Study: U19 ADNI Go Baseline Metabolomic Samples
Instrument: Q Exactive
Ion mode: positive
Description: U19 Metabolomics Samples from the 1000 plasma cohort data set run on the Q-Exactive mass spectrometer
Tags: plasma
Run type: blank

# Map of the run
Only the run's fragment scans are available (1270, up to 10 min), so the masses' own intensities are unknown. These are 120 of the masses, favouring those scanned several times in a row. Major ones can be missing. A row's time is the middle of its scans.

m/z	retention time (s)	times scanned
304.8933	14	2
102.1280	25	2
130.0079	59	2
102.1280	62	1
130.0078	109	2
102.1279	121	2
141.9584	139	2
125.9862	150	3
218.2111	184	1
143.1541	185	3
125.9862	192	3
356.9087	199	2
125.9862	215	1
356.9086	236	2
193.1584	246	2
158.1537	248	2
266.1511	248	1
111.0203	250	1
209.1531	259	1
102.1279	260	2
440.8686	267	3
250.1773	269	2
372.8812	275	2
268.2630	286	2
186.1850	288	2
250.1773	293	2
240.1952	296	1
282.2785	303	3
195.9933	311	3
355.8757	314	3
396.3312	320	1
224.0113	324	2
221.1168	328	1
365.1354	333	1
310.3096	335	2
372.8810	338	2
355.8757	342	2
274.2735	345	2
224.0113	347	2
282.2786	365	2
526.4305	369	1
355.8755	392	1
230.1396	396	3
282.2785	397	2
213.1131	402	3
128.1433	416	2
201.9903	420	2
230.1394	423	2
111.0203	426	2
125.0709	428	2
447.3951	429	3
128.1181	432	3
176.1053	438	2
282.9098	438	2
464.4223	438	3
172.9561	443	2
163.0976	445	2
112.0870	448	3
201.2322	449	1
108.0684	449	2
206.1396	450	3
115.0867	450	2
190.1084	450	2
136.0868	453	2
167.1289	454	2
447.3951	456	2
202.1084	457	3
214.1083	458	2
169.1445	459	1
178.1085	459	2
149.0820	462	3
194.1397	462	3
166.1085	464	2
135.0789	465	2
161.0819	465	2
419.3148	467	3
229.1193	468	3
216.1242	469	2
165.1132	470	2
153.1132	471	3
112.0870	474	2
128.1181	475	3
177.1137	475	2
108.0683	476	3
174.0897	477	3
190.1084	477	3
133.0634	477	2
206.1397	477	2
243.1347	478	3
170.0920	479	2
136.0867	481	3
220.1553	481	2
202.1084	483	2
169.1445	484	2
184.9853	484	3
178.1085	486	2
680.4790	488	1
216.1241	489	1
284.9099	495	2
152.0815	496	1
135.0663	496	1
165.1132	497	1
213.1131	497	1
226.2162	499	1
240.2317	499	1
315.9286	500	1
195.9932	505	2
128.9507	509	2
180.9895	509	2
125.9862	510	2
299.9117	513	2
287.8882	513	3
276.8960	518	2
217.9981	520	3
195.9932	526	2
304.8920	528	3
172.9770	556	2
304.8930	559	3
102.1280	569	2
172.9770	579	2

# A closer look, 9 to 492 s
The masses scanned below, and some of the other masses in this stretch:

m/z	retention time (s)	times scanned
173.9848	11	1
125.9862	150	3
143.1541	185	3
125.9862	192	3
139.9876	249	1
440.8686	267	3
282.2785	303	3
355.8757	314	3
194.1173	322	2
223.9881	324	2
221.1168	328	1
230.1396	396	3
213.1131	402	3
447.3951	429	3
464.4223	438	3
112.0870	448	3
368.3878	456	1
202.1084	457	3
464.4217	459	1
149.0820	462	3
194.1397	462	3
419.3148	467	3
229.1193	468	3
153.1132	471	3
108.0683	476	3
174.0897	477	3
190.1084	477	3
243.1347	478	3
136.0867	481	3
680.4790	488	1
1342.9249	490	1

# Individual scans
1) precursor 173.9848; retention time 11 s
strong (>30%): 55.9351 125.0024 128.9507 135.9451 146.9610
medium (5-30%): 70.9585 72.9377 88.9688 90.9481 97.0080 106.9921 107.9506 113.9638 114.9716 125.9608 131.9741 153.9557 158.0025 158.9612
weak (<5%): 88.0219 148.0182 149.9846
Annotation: Likely inorganic or metal-containing ion. (p = 0.80)

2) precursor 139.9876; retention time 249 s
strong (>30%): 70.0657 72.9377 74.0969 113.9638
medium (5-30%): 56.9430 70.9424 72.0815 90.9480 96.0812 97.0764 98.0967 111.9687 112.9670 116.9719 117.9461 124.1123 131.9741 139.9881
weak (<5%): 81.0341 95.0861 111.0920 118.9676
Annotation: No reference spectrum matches. No formula scored well.

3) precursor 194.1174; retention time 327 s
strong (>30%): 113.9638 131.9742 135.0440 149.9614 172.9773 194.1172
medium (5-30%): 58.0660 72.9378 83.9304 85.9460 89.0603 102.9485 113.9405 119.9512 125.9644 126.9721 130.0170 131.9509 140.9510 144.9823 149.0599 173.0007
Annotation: Ion formula C11H16NO2+; adduct and structure open. This scan alone may not settle the call. Some main peaks are unassigned, so the spectrum may be mixed.

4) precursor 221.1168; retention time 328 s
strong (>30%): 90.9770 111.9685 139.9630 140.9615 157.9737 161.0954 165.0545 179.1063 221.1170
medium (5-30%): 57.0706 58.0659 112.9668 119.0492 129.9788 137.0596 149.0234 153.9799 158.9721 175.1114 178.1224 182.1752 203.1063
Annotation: Ion formula C13H17O3+; adduct and structure open. This scan alone may not settle the call. Some main peaks are unassigned, so the spectrum may be mixed.

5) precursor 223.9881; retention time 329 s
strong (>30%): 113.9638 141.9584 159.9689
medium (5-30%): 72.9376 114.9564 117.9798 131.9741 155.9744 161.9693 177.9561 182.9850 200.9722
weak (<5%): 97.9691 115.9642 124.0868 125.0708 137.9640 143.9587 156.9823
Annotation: Likely inorganic or metal-containing ion. (p = 0.80)

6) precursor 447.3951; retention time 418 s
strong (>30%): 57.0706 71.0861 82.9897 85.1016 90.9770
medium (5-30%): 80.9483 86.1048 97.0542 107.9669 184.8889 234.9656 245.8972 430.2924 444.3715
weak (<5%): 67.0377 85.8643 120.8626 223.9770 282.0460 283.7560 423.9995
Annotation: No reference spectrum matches. No formula scored well. Low-mass fragments fit 85.1016 C6H13+, 71.0861 C5H11+.

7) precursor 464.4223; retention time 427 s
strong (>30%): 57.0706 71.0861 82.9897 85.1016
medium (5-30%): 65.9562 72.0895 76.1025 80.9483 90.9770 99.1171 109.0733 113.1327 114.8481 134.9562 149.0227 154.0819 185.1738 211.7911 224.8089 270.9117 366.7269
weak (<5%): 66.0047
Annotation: Best ion formula, uncertain: C26H59NO3P+. Another ion of the same compound would help confirm this. (p = 0.90).
Peak formulas, by exact mass:
  m/z 57.0706 C4H9+
  m/z 71.0861 C5H11+
  m/z 82.9897 H4O3P+
  m/z 85.1016 C6H13+
  m/z 99.1171 C7H15+
  m/z 113.1327 C8H17+

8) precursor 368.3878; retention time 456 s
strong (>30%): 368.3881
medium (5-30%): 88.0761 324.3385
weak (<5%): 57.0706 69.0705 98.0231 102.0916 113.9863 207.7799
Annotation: Likely formula C24H49NO ([M+H]+, ion C24H50NO+). (p = 0.70).
Peak formulas, by exact mass:
  m/z 57.0706 C4H9+
  m/z 69.0705 C5H9+
  m/z 88.0761 C4H10NO+
  m/z 102.0916 C5H12NO+
  m/z 368.3881 C24H50NO+ precursor
Chance of each structure for C24H49NO [M+H]+:
  0.32 tetracosanamide, CCCCCCCCCCCCCCCCCCCCCCCC(N)=O
  0.10 4-icosylmorpholine, CCCCCCCCCCCCCCCCCCCCN1CCOCC1
  0.58 something else

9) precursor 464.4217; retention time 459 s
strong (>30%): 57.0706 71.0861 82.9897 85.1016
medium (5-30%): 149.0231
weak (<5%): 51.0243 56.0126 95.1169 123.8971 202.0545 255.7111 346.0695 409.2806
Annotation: Best ion formula, uncertain: C26H59NO3P+. Another ion of the same compound would help confirm this. (p = 0.87).
Peak formulas, by exact mass:
  m/z 57.0706 C4H9+
  m/z 71.0861 C5H11+
  m/z 82.9897 H4O3P+
  m/z 85.1016 C6H13+

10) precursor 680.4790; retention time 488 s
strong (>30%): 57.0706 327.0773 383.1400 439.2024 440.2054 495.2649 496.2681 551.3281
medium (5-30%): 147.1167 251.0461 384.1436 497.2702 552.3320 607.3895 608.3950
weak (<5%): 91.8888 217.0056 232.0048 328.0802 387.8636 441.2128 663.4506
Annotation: Likely Tris(2,4-di-tert-butylphenyl)phosphate, CC(C)(C)c1ccc(OP(=O)(Oc2ccc(C(C)(C)C)cc2C(C)(C)C)Oc2ccc(C(C)(C)C)cc2C(C)(C)C)c(C(C)(C)C)c1 (C42H63O4P, [M+NH4]+). (p = 0.71). Class: Organic phosphoric acids and derivatives.
Peak formulas, by exact mass:
  m/z 57.0706 C4H9+
  m/z 147.1167 C11H15+
  m/z 251.0461 C12H12O4P+
  m/z 327.0773 C18H16O4P+
  m/z 383.1400 C22H24O4P+
  m/z 439.2024 C26H32O4P+
  m/z 495.2649 C30H40O4P+
  m/z 551.3281 C34H48O4P+
  m/z 607.3895 C38H56O4P+ (loss of C4H11N)
Chance of each structure for C42H63O4P [M+NH4]+:
  0.71 Tris(2,4-di-tert-butylphenyl)phosphate, CC(C)(C)c1ccc(OP(=O)(Oc2ccc(C(C)(C)C)cc2C(C)(C)C)Oc2ccc(C(C)(C)C)cc2C(C)(C)C)c(C(C)(C)C)c1
  0.29 something else

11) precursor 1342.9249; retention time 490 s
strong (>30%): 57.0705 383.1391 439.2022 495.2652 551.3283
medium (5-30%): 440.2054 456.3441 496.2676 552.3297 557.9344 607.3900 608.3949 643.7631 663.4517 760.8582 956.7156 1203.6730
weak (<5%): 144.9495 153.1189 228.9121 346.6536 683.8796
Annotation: Elutes with scan 10, and the two masses fit one molecule, C42H63O4P, as [M+NH4]+ there and [2M+NH4]+ here. Likely Tris(2,4-di-tert-butylphenyl)phosphate, CC(C)(C)c1ccc(OP(=O)(Oc2ccc(C(C)(C)C)cc2C(C)(C)C)Oc2ccc(C(C)(C)C)cc2C(C)(C)C)c(C(C)(C)C)c1 (C42H63O4P, [2M+NH4]+). (p = 0.77). Class: Organic phosphoric acids and derivatives. Another ion of the same compound would help confirm this.
Peak formulas, by exact mass:
  m/z 57.0705 C4H9+
  m/z 383.1391 C15H29O7P2+

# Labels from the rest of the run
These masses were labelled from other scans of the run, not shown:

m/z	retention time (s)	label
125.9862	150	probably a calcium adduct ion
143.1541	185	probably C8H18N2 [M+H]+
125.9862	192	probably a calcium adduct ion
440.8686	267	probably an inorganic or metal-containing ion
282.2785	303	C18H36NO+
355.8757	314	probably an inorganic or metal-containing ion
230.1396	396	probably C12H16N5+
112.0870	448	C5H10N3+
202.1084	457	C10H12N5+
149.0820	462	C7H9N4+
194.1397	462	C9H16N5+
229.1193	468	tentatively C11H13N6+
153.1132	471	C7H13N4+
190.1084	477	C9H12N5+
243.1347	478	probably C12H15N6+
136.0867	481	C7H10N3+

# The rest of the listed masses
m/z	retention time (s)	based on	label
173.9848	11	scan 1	probably an inorganic or metal-containing ion
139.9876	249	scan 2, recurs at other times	unknown (perhaps background, or a peak's tail)
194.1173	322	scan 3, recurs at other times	probably C11H16NO2+ (the spectrum may be mixed) (perhaps background, or a peak's tail)
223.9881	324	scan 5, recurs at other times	probably an inorganic or metal-containing ion (perhaps background, or a peak's tail)
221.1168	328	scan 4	probably C13H17O3+ (the spectrum may be mixed)
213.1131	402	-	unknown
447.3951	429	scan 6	unknown
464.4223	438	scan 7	tentatively C26H59NO3P+
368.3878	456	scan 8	probably C24H49NO [M+H]+
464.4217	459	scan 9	tentatively C26H59NO3P+
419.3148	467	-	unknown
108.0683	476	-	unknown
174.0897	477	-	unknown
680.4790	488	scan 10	likely Tris(2,4-di-tert-butylphenyl)phosphate, C42H63O4P [M+NH4]+, usually a lab contaminant
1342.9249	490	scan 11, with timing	probably [2M+NH4]+ of the molecule that gives 680.4790 (likely Tris(2,4-di-tert-butylphenyl)phosphate), usually a lab contaminant

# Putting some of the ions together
- At 488 s, 2 masses probably come from one molecule, likely Tris(2,4-di-tert-butylphenyl)phosphate (C42H63O4P), usually a lab contaminant: 680.4790 [M+NH4]+ and 1342.9249 [2M+NH4]+.